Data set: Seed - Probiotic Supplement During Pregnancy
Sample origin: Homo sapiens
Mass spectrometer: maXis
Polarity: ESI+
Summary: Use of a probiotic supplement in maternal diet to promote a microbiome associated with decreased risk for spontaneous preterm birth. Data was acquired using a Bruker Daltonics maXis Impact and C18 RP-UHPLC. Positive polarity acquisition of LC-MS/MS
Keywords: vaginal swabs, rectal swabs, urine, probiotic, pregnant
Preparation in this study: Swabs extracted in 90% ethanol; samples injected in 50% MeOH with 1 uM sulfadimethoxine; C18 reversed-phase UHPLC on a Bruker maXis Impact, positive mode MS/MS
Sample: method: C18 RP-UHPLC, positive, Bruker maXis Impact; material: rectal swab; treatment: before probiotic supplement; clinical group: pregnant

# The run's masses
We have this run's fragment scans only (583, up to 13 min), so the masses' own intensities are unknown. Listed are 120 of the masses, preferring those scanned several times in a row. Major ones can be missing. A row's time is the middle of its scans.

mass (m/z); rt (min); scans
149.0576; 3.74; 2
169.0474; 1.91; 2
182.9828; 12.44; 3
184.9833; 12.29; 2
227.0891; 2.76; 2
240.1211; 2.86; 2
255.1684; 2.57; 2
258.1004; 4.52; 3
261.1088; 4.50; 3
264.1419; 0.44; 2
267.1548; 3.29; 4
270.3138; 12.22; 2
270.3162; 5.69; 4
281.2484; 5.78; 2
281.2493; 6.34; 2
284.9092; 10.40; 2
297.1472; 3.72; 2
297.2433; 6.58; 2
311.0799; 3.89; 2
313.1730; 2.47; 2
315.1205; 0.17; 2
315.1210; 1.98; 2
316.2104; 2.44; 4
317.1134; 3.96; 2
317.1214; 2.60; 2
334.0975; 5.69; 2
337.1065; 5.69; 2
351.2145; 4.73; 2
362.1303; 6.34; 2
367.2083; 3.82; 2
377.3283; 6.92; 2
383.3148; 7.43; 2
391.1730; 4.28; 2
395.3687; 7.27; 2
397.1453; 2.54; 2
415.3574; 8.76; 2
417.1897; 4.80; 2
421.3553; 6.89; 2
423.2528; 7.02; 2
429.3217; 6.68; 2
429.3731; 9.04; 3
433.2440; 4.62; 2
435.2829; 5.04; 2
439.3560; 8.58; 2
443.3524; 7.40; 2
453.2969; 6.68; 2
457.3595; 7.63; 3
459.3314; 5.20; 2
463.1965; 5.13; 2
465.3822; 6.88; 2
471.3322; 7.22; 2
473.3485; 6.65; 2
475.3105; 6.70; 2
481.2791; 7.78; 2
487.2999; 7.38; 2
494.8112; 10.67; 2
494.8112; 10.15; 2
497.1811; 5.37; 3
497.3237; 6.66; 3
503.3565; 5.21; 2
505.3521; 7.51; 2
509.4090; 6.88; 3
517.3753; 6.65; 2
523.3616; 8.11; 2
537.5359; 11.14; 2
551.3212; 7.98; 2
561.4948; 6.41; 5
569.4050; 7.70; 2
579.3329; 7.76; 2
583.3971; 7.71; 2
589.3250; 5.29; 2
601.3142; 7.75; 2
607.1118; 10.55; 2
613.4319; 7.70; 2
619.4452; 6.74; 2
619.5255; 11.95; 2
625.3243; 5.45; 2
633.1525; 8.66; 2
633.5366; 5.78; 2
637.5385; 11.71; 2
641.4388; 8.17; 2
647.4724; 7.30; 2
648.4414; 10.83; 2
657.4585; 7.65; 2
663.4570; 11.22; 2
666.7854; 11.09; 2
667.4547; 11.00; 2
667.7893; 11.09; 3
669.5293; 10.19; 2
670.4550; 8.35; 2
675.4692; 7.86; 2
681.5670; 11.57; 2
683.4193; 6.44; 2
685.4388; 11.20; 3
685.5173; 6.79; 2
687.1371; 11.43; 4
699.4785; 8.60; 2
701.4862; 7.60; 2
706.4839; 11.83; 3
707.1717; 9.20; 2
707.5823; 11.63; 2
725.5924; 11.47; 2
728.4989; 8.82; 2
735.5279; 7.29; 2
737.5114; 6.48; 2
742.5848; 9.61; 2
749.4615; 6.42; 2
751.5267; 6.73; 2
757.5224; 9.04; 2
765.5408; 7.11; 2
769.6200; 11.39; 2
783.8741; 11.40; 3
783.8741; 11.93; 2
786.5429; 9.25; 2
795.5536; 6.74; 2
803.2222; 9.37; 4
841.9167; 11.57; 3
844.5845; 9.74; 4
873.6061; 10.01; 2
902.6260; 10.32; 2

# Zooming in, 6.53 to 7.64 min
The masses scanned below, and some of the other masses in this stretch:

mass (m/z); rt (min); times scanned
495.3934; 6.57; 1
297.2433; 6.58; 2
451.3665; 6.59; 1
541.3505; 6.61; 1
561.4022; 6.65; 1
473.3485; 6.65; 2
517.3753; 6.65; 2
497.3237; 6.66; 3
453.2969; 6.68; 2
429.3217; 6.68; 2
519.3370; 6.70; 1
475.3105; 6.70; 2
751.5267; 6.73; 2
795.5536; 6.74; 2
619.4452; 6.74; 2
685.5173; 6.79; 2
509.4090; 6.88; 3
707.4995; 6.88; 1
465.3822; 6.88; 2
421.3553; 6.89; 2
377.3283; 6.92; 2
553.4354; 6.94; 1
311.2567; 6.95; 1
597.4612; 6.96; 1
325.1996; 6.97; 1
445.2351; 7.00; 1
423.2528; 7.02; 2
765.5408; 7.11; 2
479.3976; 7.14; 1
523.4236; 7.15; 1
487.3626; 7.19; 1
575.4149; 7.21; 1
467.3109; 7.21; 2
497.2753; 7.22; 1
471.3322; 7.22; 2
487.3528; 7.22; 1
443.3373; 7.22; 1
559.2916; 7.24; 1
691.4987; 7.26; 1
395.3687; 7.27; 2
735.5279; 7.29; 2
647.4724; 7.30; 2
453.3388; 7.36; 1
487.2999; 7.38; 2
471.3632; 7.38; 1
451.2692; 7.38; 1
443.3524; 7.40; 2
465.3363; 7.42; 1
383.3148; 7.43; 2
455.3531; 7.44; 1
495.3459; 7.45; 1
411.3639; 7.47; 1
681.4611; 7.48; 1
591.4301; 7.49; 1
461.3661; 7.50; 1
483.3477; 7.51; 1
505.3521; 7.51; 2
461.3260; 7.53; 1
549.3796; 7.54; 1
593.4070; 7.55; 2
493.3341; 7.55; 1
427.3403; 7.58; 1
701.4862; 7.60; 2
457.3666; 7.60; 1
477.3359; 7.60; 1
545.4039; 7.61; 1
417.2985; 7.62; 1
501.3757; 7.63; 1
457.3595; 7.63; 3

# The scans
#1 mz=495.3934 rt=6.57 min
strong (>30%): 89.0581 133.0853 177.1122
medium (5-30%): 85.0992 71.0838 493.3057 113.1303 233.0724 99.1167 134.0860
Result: Assigned ions: 133.0853 C6H13O3+, 89.0581 C4H9O2+. Ion C26H55O8+, likely [M+H]+ of C26H54O8; structure open. Class: Organooxygen compounds.
Possible structures for C26H54O8 [M+H]+ (probability):
Dodecylheptaglycol, CCCCCCCCCCCCOCCOCCOCCOCCOCCOCCOCCO: 0.45
CCCCCCCC(CCCC)OCCOCCOCCOCCOCCOCCOCCO: 0.04
CCCCCCCCCCC(C)OCCOCCOCCOCCOCCOCCOCCO (in silico): 0.03
other: 0.48

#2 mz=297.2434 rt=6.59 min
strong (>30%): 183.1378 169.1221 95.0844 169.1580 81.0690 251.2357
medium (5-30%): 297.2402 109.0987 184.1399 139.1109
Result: Fragments: 183.1378 C11H19O2+, 169.1221 C10H17O2+. Ion formula C18H33O3+; adduct and structure open.

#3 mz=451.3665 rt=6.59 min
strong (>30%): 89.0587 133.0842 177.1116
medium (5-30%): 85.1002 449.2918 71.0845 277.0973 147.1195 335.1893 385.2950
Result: Small ions: 89.0587 C4H9O2+, 85.1002 C6H13+, 71.0845 C5H11+.

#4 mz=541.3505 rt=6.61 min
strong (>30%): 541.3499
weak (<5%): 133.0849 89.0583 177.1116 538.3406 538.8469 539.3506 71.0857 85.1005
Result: Ranked ion formulas (unconfirmed): C26H54O9P+ 0.18. Small ions: 89.0583 C4H9O2+, 85.1005 C6H13+, 71.0857 C5H11+.

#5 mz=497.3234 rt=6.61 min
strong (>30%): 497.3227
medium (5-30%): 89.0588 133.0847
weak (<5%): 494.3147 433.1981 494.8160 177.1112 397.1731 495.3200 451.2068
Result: Small ions: 89.0588 C4H9O2+.

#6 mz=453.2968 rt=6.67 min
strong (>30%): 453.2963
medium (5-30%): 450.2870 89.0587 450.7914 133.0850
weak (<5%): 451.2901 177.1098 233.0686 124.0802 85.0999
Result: Small ions: 89.0587 C4H9O2+, 85.0999 C6H13+.

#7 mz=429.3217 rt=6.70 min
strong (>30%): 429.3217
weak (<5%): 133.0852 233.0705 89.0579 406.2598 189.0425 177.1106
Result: Ion formula C24H45O6+; adduct and structure open. This scan alone may not settle the call.

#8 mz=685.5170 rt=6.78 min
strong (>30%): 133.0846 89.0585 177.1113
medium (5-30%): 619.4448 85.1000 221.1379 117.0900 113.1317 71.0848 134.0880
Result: Fragment formulas: 133.0846 C6H13O3+, 89.0585 C4H9O2+. [M+H]+ of C35H72O12; a weak lead is CCCCCCCCCCCCCOCCOCCOCCOCCOCCOCCOCCOCCOCCOCCOCCO or something close to it. Class: Organooxygen compounds.
Possible structures for C35H72O12 [M+H]+ (probability):
CCCCCCCCCCCCCOCCOCCOCCOCCOCCOCCOCCOCCOCCOCCOCCO: 0.42
CC(C)CCCCCCCCCCOCCOCCOCCOCCOCCOCCOCCOCCOCCOCCOCCO: 0.05
other: 0.53

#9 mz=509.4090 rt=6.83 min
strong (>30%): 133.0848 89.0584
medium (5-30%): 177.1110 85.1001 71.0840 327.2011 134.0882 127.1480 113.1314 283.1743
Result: Ion C27H57O8+, likely [M+H]+ of C27H56O8; structure open. This scan alone may not settle the call.
Possible structures for C27H56O8 [M+H]+ (probability):
CCCCCCCCCCCCCOCCOCCOCCOCCOCCOCCOCCO: 0.09
CC(C)CCCCCCCCCCOCCOCCOCCOCCOCCOCCOCCO: 0.07
other: 0.84

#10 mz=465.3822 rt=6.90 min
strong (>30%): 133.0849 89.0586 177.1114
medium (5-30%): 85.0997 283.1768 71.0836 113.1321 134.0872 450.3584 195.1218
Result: [M+H]+ of C25H52O7; a weak lead is CCCCCCCCCCCCCOCCOCCOCCOCCOCCOCCO or something close to it. Class: Organooxygen compounds.
Possible structures for C25H52O7 [M+H]+ (probability):
CCCCCCCCCCCCCOCCOCCOCCOCCOCCOCCO: 0.42
CC(C)CCCCCCCCCCOCCOCCOCCOCCOCCOCCO: 0.05
other: 0.53

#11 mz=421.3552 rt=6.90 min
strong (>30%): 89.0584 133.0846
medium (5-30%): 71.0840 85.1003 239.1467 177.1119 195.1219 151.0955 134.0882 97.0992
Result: Peaks explained: 85.1003 C6H13+, 71.0840 C5H11+. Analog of Laureth-5 (CCCCCCCCCCCCOCCOCCOCCOCCOCCO); mass difference +14.0157, +CH2. (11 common, 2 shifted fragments) That gives C23H48O6 ([M+H]+). Likely change: one more CH2 (methylated form or homolog). The link is tentative.

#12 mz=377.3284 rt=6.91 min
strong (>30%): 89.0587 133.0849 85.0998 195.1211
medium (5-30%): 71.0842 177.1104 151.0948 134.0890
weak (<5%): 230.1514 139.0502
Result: Fragments: 195.1211 C8H19O5+, 85.0998 C6H13+. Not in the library, but it fragments like 3,6,9,12-Tetraoxatetracosan-1-ol (CCCCCCCCCCCCOCCOCCOCCOCCO) offset by +14.0157 = +CH2. (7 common, 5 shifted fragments) Likely C21H44O5, observed as [M+H]+. Reads as one more CH2 (methylated form or homolog). The formula is firmer than the structure.

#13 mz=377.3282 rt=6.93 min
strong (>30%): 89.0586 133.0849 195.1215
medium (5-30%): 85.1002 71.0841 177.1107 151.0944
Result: Assigned product ions: 195.1215 C8H19O5+, 85.1002 C6H13+, 71.0841 C5H11+. Level 3: related to the [M+H]+ ion of 3,6,9,12-Tetraoxatetracosan-1-ol, CCCCCCCCCCCCOCCOCCOCCOCCO, with +CH2 (+14.0157 Da). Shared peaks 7, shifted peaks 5. Ion C21H45O5+, neutral C21H44O5. Likely change: one more CH2 (methylated form or homolog). The link is tentative.

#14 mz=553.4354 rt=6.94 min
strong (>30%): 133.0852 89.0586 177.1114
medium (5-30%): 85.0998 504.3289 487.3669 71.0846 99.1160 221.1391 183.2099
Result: Ion C29H61O9+, likely [M+H]+ of C29H60O9; structure open. This scan alone may not settle the call.
Possible structures for C29H60O9 [M+H]+ (probability):
CCCCCCCCCCCCCOCCOCCOCCOCCOCCOCCOCCOCCO: 0.29
CC(C)CCCCCCCCCCOCCOCCOCCOCCOCCOCCOCCOCCO: 0.04
other: 0.67

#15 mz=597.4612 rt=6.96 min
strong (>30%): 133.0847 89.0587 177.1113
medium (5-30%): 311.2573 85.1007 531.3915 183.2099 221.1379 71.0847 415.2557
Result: Assigned product ions: 177.1113 C8H17O4+, 133.0847 C6H13O3+, 89.0587 C4H9O2+. Ion C31H65O10+, likely [M+H]+ of C31H64O10; structure open. Class: Organooxygen compounds.
Possible structures for C31H64O10 [M+H]+ (probability):
CCCCCCCCCCCCCOCCOCCOCCOCCOCCOCCOCCOCCOCCO: 0.29
CC(C)CCCCCCCCCCOCCOCCOCCOCCOCCOCCOCCOCCOCCO: 0.04
other: 0.67

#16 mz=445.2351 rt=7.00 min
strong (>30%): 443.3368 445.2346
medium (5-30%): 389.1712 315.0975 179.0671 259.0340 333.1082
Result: Assigned ions: 389.1712 C16H31NaO7P+, 315.0975 C12H21NaO6P+, 179.0671 C8H12NaO3+. Ion formula probably C20H39NaO7P+.

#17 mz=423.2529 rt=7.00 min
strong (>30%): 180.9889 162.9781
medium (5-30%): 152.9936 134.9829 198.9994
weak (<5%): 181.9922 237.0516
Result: Assigned ions: 180.9889 C4H6O6P+, 162.9781 C4H4O5P+. [M+H]+ of C20H39O7P; best candidate, uncertain: dibutyl 2-dibutoxyphosphorylbutanedioate, CCCCOC(=O)CC(C(=O)OCCCC)P(=O)(OCCCC)OCCCC. Class: Organic phosphonic acids and derivatives.
Possible structures for C20H39O7P [M+H]+ (probability):
dibutyl 2-dibutoxyphosphorylbutanedioate, CCCCOC(=O)CC(C(=O)OCCCC)P(=O)(OCCCC)OCCCC: 0.64
other: 0.36

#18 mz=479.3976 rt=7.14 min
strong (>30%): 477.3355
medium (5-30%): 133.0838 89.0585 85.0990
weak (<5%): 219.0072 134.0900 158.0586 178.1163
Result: Ion formula probably C26H55O7+. Some main peaks are unassigned, so the spectrum may be mixed.

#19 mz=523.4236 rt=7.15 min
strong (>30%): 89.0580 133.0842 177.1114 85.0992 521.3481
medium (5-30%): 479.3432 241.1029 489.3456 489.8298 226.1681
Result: Ion formula C28H59O8+; adduct and structure open. This scan alone may not settle the call. Some main peaks are unassigned, so the spectrum may be mixed.

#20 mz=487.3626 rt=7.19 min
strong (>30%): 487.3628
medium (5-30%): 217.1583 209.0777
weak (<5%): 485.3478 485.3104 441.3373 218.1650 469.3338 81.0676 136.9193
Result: Ion C25H52NaO7+, likely [M+Na]+ of C25H52O7; structure open. Class: Organooxygen compounds. Another ion of the same compound would help confirm this.

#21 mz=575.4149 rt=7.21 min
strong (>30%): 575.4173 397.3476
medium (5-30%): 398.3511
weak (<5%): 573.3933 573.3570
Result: Ion C29H60NaO9+, likely [M+Na]+ of C29H60O9; structure open. Another ion of the same compound would help confirm this.

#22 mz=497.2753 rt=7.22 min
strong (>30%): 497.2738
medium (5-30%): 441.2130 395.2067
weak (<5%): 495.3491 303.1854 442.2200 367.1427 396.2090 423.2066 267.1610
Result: Ion C24H42NaO9+, likely [M+Na]+ of C24H42O9; structure open. Another ion of the same compound would help confirm this.

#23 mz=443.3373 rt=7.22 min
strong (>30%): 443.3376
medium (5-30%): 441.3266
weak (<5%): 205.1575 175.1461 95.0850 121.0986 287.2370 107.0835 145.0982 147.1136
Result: Ion C23H48NaO6+, likely [M+Na]+ of C23H48O6; structure open. Another ion of the same compound would help confirm this.

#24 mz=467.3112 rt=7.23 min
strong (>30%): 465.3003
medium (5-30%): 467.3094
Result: Ranked ion formulas (unconfirmed): C25H43N2O6+ 0.17.

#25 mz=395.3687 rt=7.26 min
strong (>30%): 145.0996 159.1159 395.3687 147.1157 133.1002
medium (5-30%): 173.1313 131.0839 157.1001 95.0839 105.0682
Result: Fragments: 159.1159 C12H15+, 145.0996 C11H13+. Ion formula probably C29H47+. Class: Steroids and steroid derivatives.
Possible structures (probability):
Ikshusterol, CCC(CCC(C)C1CCC2C3C(O)C=C4CC(O)CCC4(C)C3CCC12C)C(C)C as [M+H-2H2O]+: 0.19
Stigmast-4-ene-3,6-diol, CCC(CCC(C)C1CCC2C3CC(O)C4=CC(O)CCC4(C)C3CCC12C)C(C)C as [M+H-2H2O]+: 0.04
CCC(CCC(C)C1CCC2C3C=CC4=CC=CCC4(C)C3CCC12C)C(C)C as [M+H]+: 0.04
other: 0.73

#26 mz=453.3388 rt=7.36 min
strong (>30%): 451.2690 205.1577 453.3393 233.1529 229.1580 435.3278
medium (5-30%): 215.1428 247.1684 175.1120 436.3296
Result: Assigned product ions: 233.1529 C15H21O2+, 205.1577 C14H21O+. Ion formula C30H45O3+; adduct and structure open.

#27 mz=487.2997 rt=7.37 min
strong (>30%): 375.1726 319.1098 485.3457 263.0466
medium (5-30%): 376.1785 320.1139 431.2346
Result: Peaks explained: 431.2346 C25H36O4P+, 375.1726 C21H28O4P+, 319.1098 C17H20O4P+. [M+H]+ of C29H43O4P; best candidate, uncertain: CC(C)(C)c1cc2c(c(C(C)(C)C)c1)OP(=O)(O)Oc1c(cc(C(C)(C)C)cc1C(C)(C)C)C2.
Possible structures for C29H43O4P [M+H]+ (probability):
CC(C)(C)c1cc2c(c(C(C)(C)C)c1)OP(=O)(O)Oc1c(cc(C(C)(C)C)cc1C(C)(C)C)C2: 0.57
other: 0.43

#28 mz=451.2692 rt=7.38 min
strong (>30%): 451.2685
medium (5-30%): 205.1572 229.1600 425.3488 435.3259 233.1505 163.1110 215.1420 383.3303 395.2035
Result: Ion formula probably C25H39O7+.
Possible structures for C25H38O7 [M+H]+ (probability):
Laserpitin, CC=C(C)C(=O)OC1CC(C)(O)C(=O)C(OC(=O)C(C)=CC)C2(C)CCC(O)(C(C)C)C12: 0.38
CC=C(C)C(=O)OC1CC2(C)OC2C(OC(=O)C(C)=CC)C2(C)C(O)CC(O)(C(C)C)C12: 0.04
other: 0.58

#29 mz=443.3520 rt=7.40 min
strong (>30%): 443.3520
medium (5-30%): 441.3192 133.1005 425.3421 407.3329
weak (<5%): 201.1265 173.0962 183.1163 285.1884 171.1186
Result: Assigned product ions: 425.3421 C29H45O2+, 407.3329 C29H43O+, 133.1005 C10H13+. Ion formula probably C29H47O3+.

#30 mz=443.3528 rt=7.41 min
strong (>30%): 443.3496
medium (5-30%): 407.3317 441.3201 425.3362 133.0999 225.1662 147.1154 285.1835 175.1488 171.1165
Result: Assigned product ions: 407.3317 C29H43O+, 225.1662 C17H21+, 147.1154 C11H15+, 133.0999 C10H13+. Ion formula C29H47O3+; adduct and structure open.

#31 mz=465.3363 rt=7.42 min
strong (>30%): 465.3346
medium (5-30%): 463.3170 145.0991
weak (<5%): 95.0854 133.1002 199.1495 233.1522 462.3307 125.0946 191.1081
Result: Ion formula probably C29H46NaO3+. Another ion of the same compound would help confirm this.

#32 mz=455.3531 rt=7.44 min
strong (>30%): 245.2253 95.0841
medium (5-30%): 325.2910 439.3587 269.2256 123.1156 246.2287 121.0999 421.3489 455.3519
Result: Assigned product ions: 325.2910 C24H37+, 245.2253 C18H29+, 95.0841 C7H11+. Ion formula C30H47O3+; adduct and structure open.

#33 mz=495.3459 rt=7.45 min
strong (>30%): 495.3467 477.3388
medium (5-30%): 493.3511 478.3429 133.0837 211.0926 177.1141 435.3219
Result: Precursor loses H2O to 477.3388, C2H4O2 to 435.3219.

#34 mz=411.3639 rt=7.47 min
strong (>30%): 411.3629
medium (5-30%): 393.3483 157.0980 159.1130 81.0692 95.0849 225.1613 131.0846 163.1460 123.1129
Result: Assigned ions: 393.3483 C29H45+, 95.0849 C7H11+, 81.0692 C6H9+. Ion formula probably C29H47O+. Class: Steroids and steroid derivatives.
Possible structures for C29H46O [M+H]+ (probability):
24-Ecto, CCC(=CCC(C)C1CCC2C3=CC=C4CC(O)CCC4(C)C3CCC21C)C(C)C: 0.04
C=C(CCC(C)C1CC1C)C1CCC2C3CC=C4CC(O)CCC4(C)C3CCC12C: 0.03
Cc1cccc2c1CCC1C2CCC2(C)C(C(C)CC(CO)C(C)C(C)C)CCC12: 0.03
C=C(C(C)C)C1CC1C(C)C1CCC2C3CC=C4CC(O)CCC4(C)C3CCC12C: 0.03
other: 0.87

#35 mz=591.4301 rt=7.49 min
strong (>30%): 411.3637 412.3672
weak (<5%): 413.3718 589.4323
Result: Ion C35H59O7+, likely [M+H]+ of C35H58O7; structure open. This scan alone may not settle the call.
Possible structures for C35H58O7 [M+H]+ (probability):
CCC(CCC(C)C1CCC2C3C(=O)C=C4CC(OC5OC(CO)C(O)C(O)C5O)CCC4(C)C3CCC12C)C(C)C: 0.34
other: 0.66

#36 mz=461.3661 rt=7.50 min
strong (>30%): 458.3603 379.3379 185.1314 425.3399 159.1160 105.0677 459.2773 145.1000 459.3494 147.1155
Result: Fragment formulas: 425.3399 C29H45O2+, 379.3379 C28H43+, 185.1314 C14H17+, 159.1160 C12H15+. Ion formula probably C29H49O4+.

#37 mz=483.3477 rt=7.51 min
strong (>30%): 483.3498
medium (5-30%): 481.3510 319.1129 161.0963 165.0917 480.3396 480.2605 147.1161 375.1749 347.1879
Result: Ion formula probably C29H48NaO4+. Another ion of the same compound would help confirm this.

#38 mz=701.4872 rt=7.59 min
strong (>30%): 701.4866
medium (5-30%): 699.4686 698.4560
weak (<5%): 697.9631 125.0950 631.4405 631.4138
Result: Ranked ion formulas (unconfirmed): C38H69O11+ 0.08.

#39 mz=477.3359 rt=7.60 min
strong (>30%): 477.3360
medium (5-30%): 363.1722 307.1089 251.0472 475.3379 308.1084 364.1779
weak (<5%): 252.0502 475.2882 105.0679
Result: Ion formula probably C30H46NaO3+. Another ion of the same compound would help confirm this.

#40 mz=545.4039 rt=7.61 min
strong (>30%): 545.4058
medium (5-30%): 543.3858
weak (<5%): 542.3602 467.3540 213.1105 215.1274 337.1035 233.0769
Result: Ion formula probably C28H58NaO8+. Another ion of the same compound would help confirm this.

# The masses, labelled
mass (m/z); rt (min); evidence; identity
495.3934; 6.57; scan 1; probably C26H54O8 [M+H]+
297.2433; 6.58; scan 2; C18H33O3+
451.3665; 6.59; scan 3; not assigned
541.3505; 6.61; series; probably a PEG-type polymer or detergent, one of a series with steps of C2H4O
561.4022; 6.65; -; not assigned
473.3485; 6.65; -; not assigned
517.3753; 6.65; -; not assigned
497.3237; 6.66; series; probably a PEG-type polymer or detergent, one of a series with steps of C2H4O
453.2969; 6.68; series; probably a PEG-type polymer or detergent, one of a series with steps of C2H4O
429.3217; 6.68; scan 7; probably C24H45O6+
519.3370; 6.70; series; probably a PEG-type polymer or detergent, one of a series with steps of C2H4O
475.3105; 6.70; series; probably a PEG-type polymer or detergent, one of a series with steps of C2H4O
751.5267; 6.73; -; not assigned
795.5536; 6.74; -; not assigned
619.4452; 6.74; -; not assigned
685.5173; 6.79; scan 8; tentatively CCCCCCCCCCCCCOCCOCCOCCOCCOCCOCCOCCOCCOCCOCCOCCO or an isomer, C35H72O12 [M+H]+, usually a lab contaminant
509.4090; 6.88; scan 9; probably C27H56O8 [M+H]+, in a PEG-type series, so probably a contaminant
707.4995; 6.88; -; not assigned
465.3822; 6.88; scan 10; tentatively CCCCCCCCCCCCCOCCOCCOCCOCCOCCOCCO or an isomer, C25H52O7 [M+H]+, usually a lab contaminant
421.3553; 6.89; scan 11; probably C23H48O6 [M+H]+, in a PEG-type series, so probably a contaminant
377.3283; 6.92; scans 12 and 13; probably C21H44O5 [M+H]+, in a PEG-type series, so probably a contaminant
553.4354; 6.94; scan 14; probably C29H60O9 [M+H]+, in a PEG-type series, so probably a contaminant
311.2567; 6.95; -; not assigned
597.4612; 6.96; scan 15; probably C31H64O10 [M+H]+, in a PEG-type series, so probably a contaminant
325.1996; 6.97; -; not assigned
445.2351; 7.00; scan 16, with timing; probably [M+Na]+ of the molecule that gives 423.2528 (tentatively dibutyl 2-dibutoxyphosphorylbutanedioate), usually a lab contaminant
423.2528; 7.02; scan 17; tentatively dibutyl 2-dibutoxyphosphorylbutanedioate, C20H39O7P [M+H]+, usually a lab contaminant
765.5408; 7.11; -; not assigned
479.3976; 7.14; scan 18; tentatively C26H55O7+ (the spectrum may be mixed)
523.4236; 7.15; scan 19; probably C28H59O8+ (the spectrum may be mixed)
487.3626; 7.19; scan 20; probably C25H52O7 [M+Na]+
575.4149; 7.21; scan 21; probably C29H60O9 [M+Na]+
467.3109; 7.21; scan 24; not assigned
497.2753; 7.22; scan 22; probably C24H42O9 [M+Na]+
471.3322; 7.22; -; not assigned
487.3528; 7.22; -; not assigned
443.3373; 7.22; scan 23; probably C23H48O6 [M+Na]+
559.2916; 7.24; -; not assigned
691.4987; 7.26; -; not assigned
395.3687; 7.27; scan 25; tentatively C29H47+
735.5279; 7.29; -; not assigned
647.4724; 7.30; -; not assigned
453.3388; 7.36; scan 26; C30H45O3+
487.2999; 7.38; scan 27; tentatively CC(C)(C)c1cc2c(c(C(C)(C)C)c1)OP(=O)(O)Oc1c(cc(C(C)(C)C)cc1C(C)(C)C)C2, C29H43O4P [M+H]+, usually a lab contaminant
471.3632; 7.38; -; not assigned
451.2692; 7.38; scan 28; tentatively C25H39O7+
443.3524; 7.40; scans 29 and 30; tentatively C29H47O3+
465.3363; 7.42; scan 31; tentatively C29H46NaO3+
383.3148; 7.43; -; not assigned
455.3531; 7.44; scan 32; C30H47O3+
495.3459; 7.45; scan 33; not assigned
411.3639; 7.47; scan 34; tentatively C29H47O+
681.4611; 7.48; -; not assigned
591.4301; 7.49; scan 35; probably C35H58O7 [M+H]+
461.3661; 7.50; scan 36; tentatively C29H49O4+
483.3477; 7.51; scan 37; tentatively C29H48NaO4+
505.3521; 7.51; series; probably a PEG-type polymer or detergent, one of a series with steps of C2H4O
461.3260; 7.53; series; probably a PEG-type polymer or detergent, one of a series with steps of C2H4O
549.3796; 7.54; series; probably a PEG-type polymer or detergent, one of a series with steps of C2H4O
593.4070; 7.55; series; probably a PEG-type polymer or detergent, one of a series with steps of C2H4O
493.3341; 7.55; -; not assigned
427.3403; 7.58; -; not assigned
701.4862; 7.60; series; probably a PEG-type polymer or detergent, one of a series with steps of C2H4O
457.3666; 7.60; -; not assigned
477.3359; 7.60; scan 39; tentatively C30H46NaO3+
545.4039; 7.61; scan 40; tentatively C28H58NaO8+
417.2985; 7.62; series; probably a PEG-type polymer or detergent, one of a series with steps of C2H4O
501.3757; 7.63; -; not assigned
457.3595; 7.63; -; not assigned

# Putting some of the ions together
- At 7.02 min, 2 masses probably come from one molecule, tentatively dibutyl 2-dibutoxyphosphorylbutanedioate (C20H39O7P), usually a lab contaminant: 423.2528 [M+H]+ and 445.2351 [M+Na]+.